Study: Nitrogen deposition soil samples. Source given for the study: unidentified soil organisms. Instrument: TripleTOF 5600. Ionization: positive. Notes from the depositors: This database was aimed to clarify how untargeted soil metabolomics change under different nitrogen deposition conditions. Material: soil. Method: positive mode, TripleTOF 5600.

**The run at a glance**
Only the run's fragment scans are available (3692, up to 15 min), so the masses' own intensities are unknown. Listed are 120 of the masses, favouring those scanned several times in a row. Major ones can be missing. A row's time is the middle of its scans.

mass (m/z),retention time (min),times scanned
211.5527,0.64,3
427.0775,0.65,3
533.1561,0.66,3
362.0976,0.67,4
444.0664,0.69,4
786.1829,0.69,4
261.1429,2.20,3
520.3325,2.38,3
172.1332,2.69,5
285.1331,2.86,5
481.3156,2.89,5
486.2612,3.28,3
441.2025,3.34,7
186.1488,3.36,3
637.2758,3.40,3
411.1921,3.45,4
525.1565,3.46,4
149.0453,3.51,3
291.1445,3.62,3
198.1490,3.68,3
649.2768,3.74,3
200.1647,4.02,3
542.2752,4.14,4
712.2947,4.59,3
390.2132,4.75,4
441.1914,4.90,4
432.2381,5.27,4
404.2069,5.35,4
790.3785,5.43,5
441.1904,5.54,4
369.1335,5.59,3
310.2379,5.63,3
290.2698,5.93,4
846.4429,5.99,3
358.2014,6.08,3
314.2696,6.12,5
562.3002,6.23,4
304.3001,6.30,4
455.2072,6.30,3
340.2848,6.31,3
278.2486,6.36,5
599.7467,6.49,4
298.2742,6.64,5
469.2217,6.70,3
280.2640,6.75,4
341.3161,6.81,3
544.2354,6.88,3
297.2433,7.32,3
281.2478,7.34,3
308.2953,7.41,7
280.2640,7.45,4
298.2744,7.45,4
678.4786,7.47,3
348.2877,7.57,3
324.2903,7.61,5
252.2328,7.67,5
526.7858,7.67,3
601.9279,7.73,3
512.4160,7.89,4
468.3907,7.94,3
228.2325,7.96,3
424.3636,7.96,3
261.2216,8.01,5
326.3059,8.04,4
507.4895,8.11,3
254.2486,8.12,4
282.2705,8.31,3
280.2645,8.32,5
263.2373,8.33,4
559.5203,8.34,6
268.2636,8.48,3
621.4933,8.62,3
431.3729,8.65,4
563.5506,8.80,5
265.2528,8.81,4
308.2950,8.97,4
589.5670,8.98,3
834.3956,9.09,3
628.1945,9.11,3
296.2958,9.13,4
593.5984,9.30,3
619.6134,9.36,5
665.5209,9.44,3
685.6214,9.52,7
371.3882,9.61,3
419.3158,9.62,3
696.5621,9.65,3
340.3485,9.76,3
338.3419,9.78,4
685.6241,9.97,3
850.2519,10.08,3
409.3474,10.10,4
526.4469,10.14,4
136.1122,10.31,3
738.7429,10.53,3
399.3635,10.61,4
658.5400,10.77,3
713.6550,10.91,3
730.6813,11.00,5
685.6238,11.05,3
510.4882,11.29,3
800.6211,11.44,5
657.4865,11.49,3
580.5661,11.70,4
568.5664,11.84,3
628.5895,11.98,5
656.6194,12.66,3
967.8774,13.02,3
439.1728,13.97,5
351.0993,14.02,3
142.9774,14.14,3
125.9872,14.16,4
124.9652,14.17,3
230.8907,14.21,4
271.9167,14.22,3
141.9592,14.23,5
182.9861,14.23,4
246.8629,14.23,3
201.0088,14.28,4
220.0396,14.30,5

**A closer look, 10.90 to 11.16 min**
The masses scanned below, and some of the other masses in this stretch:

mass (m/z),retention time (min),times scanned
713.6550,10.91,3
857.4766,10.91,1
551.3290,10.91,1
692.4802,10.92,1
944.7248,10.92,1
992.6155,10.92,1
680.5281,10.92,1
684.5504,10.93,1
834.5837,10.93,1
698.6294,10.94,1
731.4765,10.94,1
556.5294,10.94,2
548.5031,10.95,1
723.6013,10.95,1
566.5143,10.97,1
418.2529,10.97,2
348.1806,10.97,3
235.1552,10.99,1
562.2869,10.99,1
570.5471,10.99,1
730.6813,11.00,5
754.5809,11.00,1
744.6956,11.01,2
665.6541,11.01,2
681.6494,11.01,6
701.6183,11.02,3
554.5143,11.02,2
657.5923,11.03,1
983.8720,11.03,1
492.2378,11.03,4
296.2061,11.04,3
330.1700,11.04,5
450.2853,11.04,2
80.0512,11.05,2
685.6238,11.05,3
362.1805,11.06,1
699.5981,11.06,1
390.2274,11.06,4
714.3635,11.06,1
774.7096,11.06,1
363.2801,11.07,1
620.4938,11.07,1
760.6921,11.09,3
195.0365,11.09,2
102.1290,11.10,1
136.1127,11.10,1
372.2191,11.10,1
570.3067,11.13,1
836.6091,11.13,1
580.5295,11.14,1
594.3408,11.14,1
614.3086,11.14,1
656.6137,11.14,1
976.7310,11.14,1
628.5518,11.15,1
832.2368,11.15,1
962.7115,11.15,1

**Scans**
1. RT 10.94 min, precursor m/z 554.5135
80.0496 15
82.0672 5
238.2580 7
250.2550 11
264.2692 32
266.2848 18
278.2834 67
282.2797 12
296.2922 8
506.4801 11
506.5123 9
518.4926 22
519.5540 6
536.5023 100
Composition C34H68NO4+; not identified further. Confidence 0.99.
Assigned peaks: 536.5023 = C34H66NO3+ (H2O lost) | 518.4926 = C34H64NO2+ (2 H2O lost) | 282.2797 = C18H36NO+ | 278.2834 = C19H36N+ | 266.2848 = C18H36N+ | 264.2692 = C18H34N+ | 250.2550 = C17H32N+ | 80.0496 = C5H6N+

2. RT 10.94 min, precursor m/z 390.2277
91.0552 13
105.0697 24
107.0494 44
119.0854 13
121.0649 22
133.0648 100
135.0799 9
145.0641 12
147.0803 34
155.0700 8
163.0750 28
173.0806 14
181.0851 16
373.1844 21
Composition C22H32NO5+; not identified further. Confidence 0.99.
Assigned peaks: 181.0851 = C10H13O3+ | 173.0806 = C8H13O4+ | 163.0750 = C10H11O2+ | 155.0700 = C8H11O3+ | 147.0803 = C10H11O+ | 145.0641 = C10H9O+ | 135.0799 = C9H11O+ | 133.0648 = C9H9O+ | 121.0649 = C8H9O+ | 119.0854 = C9H11+ | 107.0494 = C7H7O+ | 105.0697 = C8H9+ | 91.0552 = C7H7+

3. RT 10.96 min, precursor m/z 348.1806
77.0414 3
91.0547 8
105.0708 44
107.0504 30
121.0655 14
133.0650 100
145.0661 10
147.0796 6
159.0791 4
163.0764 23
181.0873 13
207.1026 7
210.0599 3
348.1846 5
C19H26NO5+; most likely C19H22O5 as [M+NH4]+. No structure assigned. Confidence 0.75.
Assigned peaks: 348.1846 = C19H26NO5+ (precursor) | 207.1026 = C12H15O3+ (C7H11NO2 lost) | 181.0873 = C10H13O3+ (C9H13NO2 lost) | 163.0764 = C10H11O2+ (C9H15NO3 lost) | 147.0796 = C10H11O+ | 145.0661 = C10H9O+ | 133.0650 = C9H9O+ | 121.0655 = C8H9O+ | 107.0504 = C7H7O+ | 105.0708 = C8H9+ | 91.0547 = C7H7+
Possible structures for C19H22O5 [M+NH4]+ (probability): OCC(O)COc1ccc(Cc2ccc(OCC3CO3)cc2)cc1, p=0.13 | OCC(O)COc1ccccc1Cc1ccccc1OCC1CO1, p=0.06 | OCC(O)COc1ccccc1Cc1ccc(OCC2CO2)cc1, p=0.05 | other, p=0.76

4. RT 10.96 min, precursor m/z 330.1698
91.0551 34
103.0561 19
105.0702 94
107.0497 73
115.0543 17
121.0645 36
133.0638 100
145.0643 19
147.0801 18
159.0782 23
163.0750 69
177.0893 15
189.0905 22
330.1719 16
Composition C19H24NO4+; not identified further. Confidence 1.00. Class: Benzene and substituted derivatives.
Assigned peaks: 330.1719 = C19H24NO4+ (precursor) | 189.0905 = C12H13O2+ (C7H11NO2 lost) | 163.0750 = C10H11O2+ (C9H13NO2 lost) | 147.0801 = C10H11O+ (C9H13NO3 lost) | 145.0643 = C10H9O+ (C9H15NO3 lost) | 133.0638 = C9H9O+ (C10H15NO3 lost) | 121.0645 = C8H9O+ | 115.0543 = C9H7+ | 107.0497 = C7H7O+ | 105.0702 = C8H9+ | 103.0561 = C8H7+ | 91.0551 = C7H7+

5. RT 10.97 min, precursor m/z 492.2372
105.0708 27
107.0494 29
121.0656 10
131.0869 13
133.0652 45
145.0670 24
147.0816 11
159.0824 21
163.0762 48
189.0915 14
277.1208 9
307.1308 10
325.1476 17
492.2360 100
Composition C29H34NO6+; not identified further. Confidence 0.99.
Assigned peaks: 492.2360 = C29H34NO6+ (precursor) | 277.1208 = C19H17O2+ | 189.0915 = C12H13O2+ | 163.0762 = C10H11O2+ | 159.0824 = C11H11O+ | 147.0816 = C10H11O+ | 133.0652 = C9H9O+ | 131.0869 = C10H11+ | 121.0656 = C8H9O+ | 107.0494 = C7H7O+ | 105.0708 = C8H9+

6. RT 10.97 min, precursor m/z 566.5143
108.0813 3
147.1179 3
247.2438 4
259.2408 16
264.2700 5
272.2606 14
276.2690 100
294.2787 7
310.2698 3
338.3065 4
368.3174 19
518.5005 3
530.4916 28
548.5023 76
C35H68NO4+; most likely C35H67NO4 as [M+H]+. No structure assigned. Confidence 0.99. Class: Sphingolipids.
Assigned peaks: 548.5023 = C35H66NO3+ (H2O lost) | 530.4916 = C35H64NO2+ (2 H2O lost) | 368.3174 = C22H42NO3+ (C13H26O lost) | 338.3065 = C21H40NO2+ | 294.2787 = C19H36NO+ | 276.2690 = C19H34N+ | 272.2606 = C16H34NO2+ | 264.2700 = C18H34N+ | 259.2408 = C19H31+

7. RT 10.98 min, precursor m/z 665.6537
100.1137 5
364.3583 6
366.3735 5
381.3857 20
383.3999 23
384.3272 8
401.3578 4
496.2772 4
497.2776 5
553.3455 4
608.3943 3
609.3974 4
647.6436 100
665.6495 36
C42H85N2O3+; most likely C42H84N2O3 as [M+H]+. No structure assigned. Confidence 0.98. Class: Fatty Acyls.
Assigned peaks: 647.6436 = C42H83N2O2+ (H2O lost) | 383.3999 = C24H51N2O+ | 381.3857 = C24H49N2O+ | 366.3735 = C24H48NO+ | 364.3583 = C24H46NO+ | 100.1137 = C6H14N+
Possible structures for C42H84N2O3 [M+H]+ (probability): CCCCCCCCCCCCCCCCCC(=O)NCCCCCCNC(=O)CCCCCCCCCCC(O)CCCCCC (in silico), p=0.16 | CCCCCCCCCCCCCCCCCC(=O)NCCCCCCNC(=O)CC(O)CCCCCCCCCCCCCCC (in silico), p=0.04 | other, p=0.80

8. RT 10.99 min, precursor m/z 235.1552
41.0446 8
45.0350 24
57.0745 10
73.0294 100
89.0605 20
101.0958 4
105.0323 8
C11H23O5+; most likely C11H22O5 as [M+H]+. No structure assigned. Confidence 0.99. Class: Carboxylic acids and derivatives.
Assigned peaks: 89.0605 = C4H9O2+ (C7H14O3 lost) | 73.0294 = C3H5O2+ (C8H18O3 lost) | 45.0350 = C2H5O+ (C9H18O4 lost)
Possible structures for C11H22O5 [M+H]+ (probability): 2-[2-(2-butoxyethoxy)ethoxy]ethyl formate, CCCCOCCOCCOCCOC=O, p=0.29 | other, p=0.71

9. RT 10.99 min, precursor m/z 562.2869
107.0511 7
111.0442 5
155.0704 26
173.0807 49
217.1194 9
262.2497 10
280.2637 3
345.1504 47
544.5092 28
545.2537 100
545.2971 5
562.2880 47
Tentative composition C26H44NO12+.

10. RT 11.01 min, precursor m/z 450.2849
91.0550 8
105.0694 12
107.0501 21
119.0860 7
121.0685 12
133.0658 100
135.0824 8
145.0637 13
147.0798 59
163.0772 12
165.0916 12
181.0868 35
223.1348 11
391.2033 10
C25H40NO6+; most likely C25H36O6 as [M+NH4]+. No structure assigned. Confidence 0.99. Class: Benzene and substituted derivatives.
Assigned peaks: 223.1348 = C13H19O3+ | 181.0868 = C10H13O3+ | 165.0916 = C10H13O2+ | 163.0772 = C10H11O2+ | 147.0798 = C10H11O+ | 145.0637 = C10H9O+ | 135.0824 = C9H11O+ | 133.0658 = C9H9O+ | 119.0860 = C9H11+ | 107.0501 = C7H7O+ | 105.0694 = C8H9+ | 91.0550 = C7H7+

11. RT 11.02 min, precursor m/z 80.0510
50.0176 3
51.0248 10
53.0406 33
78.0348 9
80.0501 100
Composition C5H6N+; not identified further.

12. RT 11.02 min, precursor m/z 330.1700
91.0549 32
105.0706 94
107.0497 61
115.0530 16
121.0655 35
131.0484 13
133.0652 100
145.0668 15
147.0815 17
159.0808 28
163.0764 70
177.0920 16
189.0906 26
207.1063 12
Tentative: 2,2`-{Methylenebis[(4,1-phenylene)oxymethylene]}bis(oxirane) (C19H20O4, [M+NH4]+), c1cc(OCC2CO2)ccc1Cc1ccc(OCC2CO2)cc1, or a close isomer.
Assigned peaks: 189.0906 = C12H13O2+ (C7H11NO2 lost) | 163.0764 = C10H11O2+ (C9H13NO2 lost) | 159.0808 = C11H11O+ (C8H13NO3 lost) | 147.0815 = C10H11O+ (C9H13NO3 lost) | 145.0668 = C10H9O+ (C9H15NO3 lost) | 133.0652 = C9H9O+ (C10H15NO3 lost) | 121.0655 = C8H9O+ | 107.0497 = C7H7O+ | 91.0549 = C7H7+

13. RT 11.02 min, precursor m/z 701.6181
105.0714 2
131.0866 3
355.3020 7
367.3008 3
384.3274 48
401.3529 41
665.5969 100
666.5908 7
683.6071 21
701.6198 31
Tentatively CCCCCCC(O)CCCCCCCCCCC(=O)NCc1cccc(CNC(=O)CCCCCCCCCCC(O)CCCCCC)c1 or a related isomer (C44H80N2O4, [M+H]+). Confidence 0.55. Class: Fatty Acyls.
Assigned peaks: 701.6198 = C44H81N2O4+ (precursor) | 683.6071 = C44H79N2O3+ (H2O lost) | 665.5969 = C44H77N2O2+ (2 H2O lost) | 401.3529 = C26H45N2O+ | 384.3274 = C26H42NO+ | 355.3020 = C25H39O+

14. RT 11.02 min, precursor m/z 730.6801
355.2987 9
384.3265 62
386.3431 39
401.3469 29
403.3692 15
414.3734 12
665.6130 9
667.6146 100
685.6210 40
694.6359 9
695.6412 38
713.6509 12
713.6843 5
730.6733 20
Neutral losses: NH3 to 713.6509, H2O + NH3 to 695.6412, C2H7N to 685.6210.

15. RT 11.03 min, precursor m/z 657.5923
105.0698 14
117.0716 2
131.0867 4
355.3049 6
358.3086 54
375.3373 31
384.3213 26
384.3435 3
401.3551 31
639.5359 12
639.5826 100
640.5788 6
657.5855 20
C42H77N2O3+; most likely C42H76N2O3 as [M+H]+. No structure assigned. Confidence 0.85. Class: Fatty Acyls.
Assigned peaks: 639.5826 = C42H75N2O2+ (H2O lost) | 401.3551 = C26H45N2O+ | 375.3373 = C24H43N2O+ | 358.3086 = C24H40NO+ | 131.0867 = C10H11+ | 105.0698 = C8H9+

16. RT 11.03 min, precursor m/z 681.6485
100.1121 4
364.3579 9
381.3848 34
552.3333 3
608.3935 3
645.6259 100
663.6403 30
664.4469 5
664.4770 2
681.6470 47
C42H85N2O4+; most likely C42H84N2O4 as [M+H]+. No structure assigned. Confidence 0.98. Class: Fatty Acyls.
Assigned peaks: 681.6470 = C42H85N2O4+ (precursor) | 663.6403 = C42H83N2O3+ (H2O lost) | 645.6259 = C42H81N2O2+ (2 H2O lost) | 381.3848 = C24H49N2O+ | 364.3579 = C24H46NO+ | 100.1121 = C6H14N+
Possible structures for C42H84N2O4 [M+H]+ (probability): CCCCCCC(O)CCCCCCCCCCC(=O)NCCCCCCNC(=O)CCCCCCCCCCC(O)CCCCCC, p=0.46 | CCCCCCCCC(O)CCCCCCCCC(=O)NCCCCCCNC(=O)CCCCCCCCC(O)CCCCCCCC, p=0.05 | other, p=0.49

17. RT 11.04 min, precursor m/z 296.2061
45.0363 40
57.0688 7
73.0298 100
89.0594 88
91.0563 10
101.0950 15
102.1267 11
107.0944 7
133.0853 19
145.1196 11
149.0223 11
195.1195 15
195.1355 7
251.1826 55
C13H30NO6+; most likely C13H26O6 as [M+NH4]+. No structure assigned. Confidence 0.91.
Assigned peaks: 133.0853 = C6H13O3+ (C7H17NO3 lost) | 101.0950 = C6H13O+ (C7H17NO5 lost) | 89.0594 = C4H9O2+ | 73.0298 = C3H5O2+ | 57.0688 = C4H9+
Possible structures for C13H26O6 [M+NH4]+ (probability): CCCCOCCOCCOCCOCCOC=O (in silico), p=0.22 | other, p=0.78

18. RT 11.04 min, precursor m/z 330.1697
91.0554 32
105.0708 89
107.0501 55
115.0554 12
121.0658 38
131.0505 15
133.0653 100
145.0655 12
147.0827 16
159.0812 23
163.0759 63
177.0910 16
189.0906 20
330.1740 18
Formula C19H20O4, ion [M+NH4]+. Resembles 2,2`-{Methylenebis[(4,1-phenylene)oxymethylene]}bis(oxirane) (c1(Cc2ccc(OCC3CO3)cc2)ccc(OCC2CO2)cc1) but not peak for peak; possibly an isomer.
Assigned peaks: 330.1740 = C19H24NO4+ (precursor) | 189.0906 = C12H13O2+ (C7H11NO2 lost) | 163.0759 = C10H11O2+ (C9H13NO2 lost) | 159.0812 = C11H11O+ (C8H13NO3 lost) | 145.0655 = C10H9O+ (C9H15NO3 lost) | 133.0653 = C9H9O+ (C10H15NO3 lost) | 121.0658 = C8H9O+ | 115.0554 = C9H7+ | 107.0501 = C7H7O+ | 91.0554 = C7H7+

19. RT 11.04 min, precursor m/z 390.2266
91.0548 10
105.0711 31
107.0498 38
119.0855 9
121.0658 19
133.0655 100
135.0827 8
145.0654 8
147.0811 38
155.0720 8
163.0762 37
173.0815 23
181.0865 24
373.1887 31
Composition C22H32NO5+; not identified further. Confidence 0.99.
Assigned peaks: 181.0865 = C10H13O3+ | 173.0815 = C8H13O4+ | 163.0762 = C10H11O2+ | 155.0720 = C8H11O3+ | 147.0811 = C10H11O+ | 145.0654 = C10H9O+ | 133.0655 = C9H9O+ | 121.0658 = C8H9O+ | 119.0855 = C9H11+ | 107.0498 = C7H7O+ | 105.0711 = C8H9+ | 91.0548 = C7H7+

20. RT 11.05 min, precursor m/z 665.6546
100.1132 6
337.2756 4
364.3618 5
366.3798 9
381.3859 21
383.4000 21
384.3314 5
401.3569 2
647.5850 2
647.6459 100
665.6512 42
C42H85N2O3+; most likely C42H84N2O3 as [M+H]+. No structure assigned. Confidence 1.00. Class: Fatty Acyls.
Assigned peaks: 665.6512 = C42H85N2O3+ (precursor) | 647.6459 = C42H83N2O2+ (H2O lost) | 383.4000 = C24H51N2O+ | 381.3859 = C24H49N2O+ | 364.3618 = C24H46NO+ | 100.1132 = C6H14N+
Possible structures for C42H84N2O3 [M+H]+ (probability): CCCCCCCCCCCCCCCCCC(=O)NCCCCCCNC(=O)CCCCCCCCCCC(O)CCCCCC (in silico), p=0.16 | CCCCCCCCCCCCCCCCCC(=O)NCCCCCCNC(=O)CC(O)CCCCCCCCCCCCCCC (in silico), p=0.04 | other, p=0.80

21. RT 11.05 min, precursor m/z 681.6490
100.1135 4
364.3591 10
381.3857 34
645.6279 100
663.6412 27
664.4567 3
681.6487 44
C42H85N2O4+; most likely C42H84N2O4 as [M+H]+. No structure assigned. Confidence 0.98. Class: Fatty Acyls.
Assigned peaks: 681.6487 = C42H85N2O4+ (precursor) | 663.6412 = C42H83N2O3+ (H2O lost) | 645.6279 = C42H81N2O2+ (2 H2O lost) | 381.3857 = C24H49N2O+ | 364.3591 = C24H46NO+ | 100.1135 = C6H14N+
Possible structures for C42H84N2O4 [M+H]+ (probability): CCCCCCC(O)CCCCCCCCCCC(=O)NCCCCCCNC(=O)CCCCCCCCCCC(O)CCCCCC, p=0.46 | CCCCCCCCC(O)CCCCCCCCC(=O)NCCCCCCNC(=O)CCCCCCCCC(O)CCCCCCCC, p=0.05 | other, p=0.49

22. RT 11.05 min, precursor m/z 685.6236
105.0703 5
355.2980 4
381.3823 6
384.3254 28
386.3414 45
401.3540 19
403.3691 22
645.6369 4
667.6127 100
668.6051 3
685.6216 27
C44H81N2O3+; most likely C44H80N2O3 as [M+H]+. No structure assigned. Confidence 0.88. Class: Fatty Acyls.
Assigned peaks: 685.6216 = C44H81N2O3+ (precursor) | 667.6127 = C44H79N2O2+ (H2O lost) | 403.3691 = C26H47N2O+ | 401.3540 = C26H45N2O+ | 386.3414 = C26H44NO+ | 384.3254 = C26H42NO+ | 381.3823 = C24H49N2O+ | 105.0703 = C8H9+
Possible structures for C44H80N2O3 [M+H]+ (probability): CCCCCCCCCCCCCCCCCC(=O)NCc1cccc(CNC(=O)CCCCCCCCCCC(O)CCCCCC)c1, p=0.23 | CCCCCCCCCCCCCCCCCC(=O)NCc1cccc(CNC(=O)CCCCCCCCCCCCCCCCCO)c1 (in silico), p=0.03 | other, p=0.74

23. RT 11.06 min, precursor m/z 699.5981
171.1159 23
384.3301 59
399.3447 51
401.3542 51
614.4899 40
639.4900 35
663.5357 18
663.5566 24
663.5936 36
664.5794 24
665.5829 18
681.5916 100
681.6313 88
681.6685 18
Neutral losses: H2O to 681.5916.

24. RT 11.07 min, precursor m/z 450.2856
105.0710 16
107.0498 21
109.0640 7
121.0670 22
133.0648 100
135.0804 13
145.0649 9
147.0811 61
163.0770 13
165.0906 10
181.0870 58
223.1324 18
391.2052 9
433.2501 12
C25H40NO6+; most likely C25H36O6 as [M+NH4]+. No structure assigned. Confidence 0.99. Class: Benzene and substituted derivatives.
Assigned peaks: 223.1324 = C13H19O3+ | 181.0870 = C10H13O3+ | 165.0906 = C10H13O2+ | 163.0770 = C10H11O2+ | 147.0811 = C10H11O+ | 145.0649 = C10H9O+ | 135.0804 = C9H11O+ | 133.0648 = C9H9O+ | 109.0640 = C7H9O+ | 107.0498 = C7H7O+ | 105.0710 = C8H9+

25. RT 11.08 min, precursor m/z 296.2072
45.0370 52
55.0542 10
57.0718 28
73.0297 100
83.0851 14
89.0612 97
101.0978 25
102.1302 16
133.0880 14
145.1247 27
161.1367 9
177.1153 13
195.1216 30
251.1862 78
C13H30NO6+; most likely C13H26O6 as [M+NH4]+. No structure assigned. Confidence 0.91.
Assigned peaks: 251.1862 = C12H27O5+ (CH3NO lost) | 195.1216 = C8H19O5+ (C5H11NO lost) | 101.0978 = C6H13O+ (C7H17NO5 lost) | 89.0612 = C4H9O2+ | 83.0851 = C6H11+ | 73.0297 = C3H5O2+ | 55.0542 = C4H7+
Possible structures for C13H26O6 [M+NH4]+ (probability): CCCCOCCOCCOCCOCCOC=O (in silico), p=0.22 | other, p=0.78

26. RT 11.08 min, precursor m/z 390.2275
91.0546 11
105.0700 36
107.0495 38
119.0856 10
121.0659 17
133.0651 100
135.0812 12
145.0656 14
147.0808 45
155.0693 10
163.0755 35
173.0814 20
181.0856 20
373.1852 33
Composition C22H32NO5+; not identified further. Confidence 0.99.
Assigned peaks: 181.0856 = C10H13O3+ | 173.0814 = C8H13O4+ | 163.0755 = C10H11O2+ | 155.0693 = C8H11O3+ | 147.0808 = C10H11O+ | 145.0656 = C10H9O+ | 135.0812 = C9H11O+ | 133.0651 = C9H9O+ | 121.0659 = C8H9O+ | 119.0856 = C9H11+ | 107.0495 = C7H7O+ | 105.0700 = C8H9+ | 91.0546 = C7H7+

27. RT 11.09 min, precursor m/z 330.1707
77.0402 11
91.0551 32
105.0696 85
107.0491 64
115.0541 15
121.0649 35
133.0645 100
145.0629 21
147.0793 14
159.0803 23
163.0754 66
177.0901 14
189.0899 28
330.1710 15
Level 3: C19H20O4 | [M+NH4]+ | 2,2`-{Methylenebis[(4,1-phenylene)oxymethylene]}bis(oxirane) or isomer | C1(COc2ccc(Cc3ccc(OCC4CO4)cc3)cc2)CO1.
Assigned peaks: 330.1710 = C19H24NO4+ (precursor) | 189.0899 = C12H13O2+ (C7H11NO2 lost) | 163.0754 = C10H11O2+ (C9H13NO2 lost) | 159.0803 = C11H11O+ (C8H13NO3 lost) | 133.0645 = C9H9O+ (C10H15NO3 lost) | 121.0649 = C8H9O+ | 115.0541 = C9H7+ | 107.0491 = C7H7O+ | 91.0551 = C7H7+ | 77.0402 = C6H5+

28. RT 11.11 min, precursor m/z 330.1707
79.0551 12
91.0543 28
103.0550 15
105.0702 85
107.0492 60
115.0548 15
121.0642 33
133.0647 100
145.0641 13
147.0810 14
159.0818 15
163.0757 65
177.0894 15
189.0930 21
C19H20O4, [M+NH4]+: 2,2`-{Methylenebis[(4,1-phenylene)oxymethylene]}bis(oxirane) or an isomer (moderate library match). c1cc(OCC2CO2)ccc1Cc1ccc(OCC2CO2)cc1.
Assigned peaks: 189.0930 = C12H13O2+ (C7H11NO2 lost) | 163.0757 = C10H11O2+ (C9H13NO2 lost) | 159.0818 = C11H11O+ (C8H13NO3 lost) | 147.0810 = C10H11O+ (C9H13NO3 lost) | 145.0641 = C10H9O+ (C9H15NO3 lost) | 133.0647 = C9H9O+ (C10H15NO3 lost) | 121.0642 = C8H9O+ | 115.0548 = C9H7+ | 107.0492 = C7H7O+ | 103.0550 = C8H7+ | 91.0543 = C7H7+ | 79.0551 = C6H7+

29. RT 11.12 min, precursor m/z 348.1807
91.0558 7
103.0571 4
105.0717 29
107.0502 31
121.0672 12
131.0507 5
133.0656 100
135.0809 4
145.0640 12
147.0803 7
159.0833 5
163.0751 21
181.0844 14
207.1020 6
Composition C19H26NO5+; not identified further. Confidence 1.00.
Assigned peaks: 207.1020 = C12H15O3+ (C7H11NO2 lost) | 163.0751 = C10H11O2+ (C9H15NO3 lost) | 147.0803 = C10H11O+ | 145.0640 = C10H9O+ | 135.0809 = C9H11O+ | 133.0656 = C9H9O+ | 131.0507 = C9H7O+ | 107.0502 = C7H7O+ | 105.0717 = C8H9+ | 91.0558 = C7H7+

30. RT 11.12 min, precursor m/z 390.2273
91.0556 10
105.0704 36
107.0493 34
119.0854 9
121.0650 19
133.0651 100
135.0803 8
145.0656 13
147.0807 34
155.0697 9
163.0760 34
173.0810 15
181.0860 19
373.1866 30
Composition C22H32NO5+; not identified further. Confidence 0.99.
Assigned peaks: 181.0860 = C10H13O3+ | 173.0810 = C8H13O4+ | 163.0760 = C10H11O2+ | 155.0697 = C8H11O3+ | 147.0807 = C10H11O+ | 145.0656 = C10H9O+ | 135.0803 = C9H11O+ | 133.0651 = C9H9O+ | 121.0650 = C8H9O+ | 119.0854 = C9H11+ | 107.0493 = C7H7O+ | 105.0704 = C8H9+ | 91.0556 = C7H7+

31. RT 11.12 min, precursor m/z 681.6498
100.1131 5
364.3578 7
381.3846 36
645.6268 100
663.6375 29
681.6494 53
C42H85N2O4+; most likely C42H84N2O4 as [M+H]+. No structure assigned. Confidence 0.98. Class: Fatty Acyls.
Assigned peaks: 681.6494 = C42H85N2O4+ (precursor) | 663.6375 = C42H83N2O3+ (H2O lost) | 645.6268 = C42H81N2O2+ (2 H2O lost) | 381.3846 = C24H49N2O+ | 364.3578 = C24H46NO+ | 100.1131 = C6H14N+
Possible structures for C42H84N2O4 [M+H]+ (probability): CCCCCCC(O)CCCCCCCCCCC(=O)NCCCCCCNC(=O)CCCCCCCCCCC(O)CCCCCC, p=0.46 | CCCCCCCCC(O)CCCCCCCCC(=O)NCCCCCCNC(=O)CCCCCCCCC(O)CCCCCCCC, p=0.05 | other, p=0.49

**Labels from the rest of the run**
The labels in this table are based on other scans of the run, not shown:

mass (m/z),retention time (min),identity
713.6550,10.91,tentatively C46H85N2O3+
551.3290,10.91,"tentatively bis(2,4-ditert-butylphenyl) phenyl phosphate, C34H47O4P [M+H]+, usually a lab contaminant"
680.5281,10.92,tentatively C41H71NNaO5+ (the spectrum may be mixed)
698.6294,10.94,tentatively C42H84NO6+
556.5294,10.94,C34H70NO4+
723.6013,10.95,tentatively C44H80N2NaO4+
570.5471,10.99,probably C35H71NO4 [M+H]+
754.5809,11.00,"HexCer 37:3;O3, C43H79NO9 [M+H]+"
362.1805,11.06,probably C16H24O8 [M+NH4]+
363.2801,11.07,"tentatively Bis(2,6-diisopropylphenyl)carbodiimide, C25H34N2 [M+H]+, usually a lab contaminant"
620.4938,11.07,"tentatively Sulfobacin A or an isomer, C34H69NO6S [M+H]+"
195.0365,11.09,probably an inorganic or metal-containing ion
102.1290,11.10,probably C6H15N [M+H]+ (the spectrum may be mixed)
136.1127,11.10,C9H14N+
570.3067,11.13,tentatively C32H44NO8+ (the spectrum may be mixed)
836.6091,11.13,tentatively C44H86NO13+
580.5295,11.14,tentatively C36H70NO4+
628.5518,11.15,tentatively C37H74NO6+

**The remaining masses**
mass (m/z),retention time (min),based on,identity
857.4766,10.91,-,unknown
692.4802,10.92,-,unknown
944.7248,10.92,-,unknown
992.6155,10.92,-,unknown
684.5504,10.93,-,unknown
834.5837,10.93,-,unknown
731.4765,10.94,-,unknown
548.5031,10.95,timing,probably [M+H-H2O]+ of the molecule that gives 566.5143 (C35H67NO4)
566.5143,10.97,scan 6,probably C35H67NO4 [M+H]+
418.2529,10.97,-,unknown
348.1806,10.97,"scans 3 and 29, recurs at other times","probably C19H22O5 [M+NH4]+ (perhaps background, or a peak's tail)"
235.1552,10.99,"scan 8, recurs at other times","probably C11H22O5 [M+H]+ (perhaps background, or a peak's tail)"
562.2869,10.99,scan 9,tentatively C26H44NO12+
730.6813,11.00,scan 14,unknown
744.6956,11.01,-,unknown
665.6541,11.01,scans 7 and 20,probably C42H84N2O3 [M+H]+
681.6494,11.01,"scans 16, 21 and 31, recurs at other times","probably C42H84N2O4 [M+H]+ (perhaps background, or a peak's tail)"
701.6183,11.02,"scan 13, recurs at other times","tentatively CCCCCCC(O)CCCCCCCCCCC(=O)NCc1cccc(CNC(=O)CCCCCCCCCCC(O)CCCCCC)c1 or an isomer, C44H80N2O4 [M+H]+, usually a lab contaminant (perhaps background, or a peak's tail)"
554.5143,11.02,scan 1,C34H68NO4+
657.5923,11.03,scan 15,probably C42H76N2O3 [M+H]+
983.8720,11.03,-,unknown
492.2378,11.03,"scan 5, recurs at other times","C29H34NO6+ (perhaps background, or a peak's tail)"
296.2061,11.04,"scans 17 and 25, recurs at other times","probably C13H26O6 [M+NH4]+ (perhaps background, or a peak's tail)"
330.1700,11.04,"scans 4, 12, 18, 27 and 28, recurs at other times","tentatively 2,2`-{Methylenebis[(4,1-phenylene)oxymethylene]}bis(oxirane) or an isomer, C19H20O4 [M+NH4]+, usually a lab contaminant (perhaps background, or a peak's tail)"
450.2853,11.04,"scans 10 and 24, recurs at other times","probably C25H36O6 [M+NH4]+ (perhaps background, or a peak's tail)"
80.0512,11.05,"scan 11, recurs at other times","probably C5H6N+ (perhaps background, or a peak's tail)"
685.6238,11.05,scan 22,probably C44H80N2O3 [M+H]+
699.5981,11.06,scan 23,unknown
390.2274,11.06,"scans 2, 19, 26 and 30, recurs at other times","C22H32NO5+ (perhaps background, or a peak's tail)"
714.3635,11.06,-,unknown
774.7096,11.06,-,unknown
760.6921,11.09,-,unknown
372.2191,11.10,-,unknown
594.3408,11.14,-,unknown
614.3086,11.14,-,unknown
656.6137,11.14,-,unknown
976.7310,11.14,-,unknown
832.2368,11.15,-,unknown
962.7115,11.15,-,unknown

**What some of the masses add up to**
- At 10.97 min, 2 masses probably come from one molecule, C35H67NO4: 566.5143 [M+H]+ and 548.5031 [M+H-H2O]+.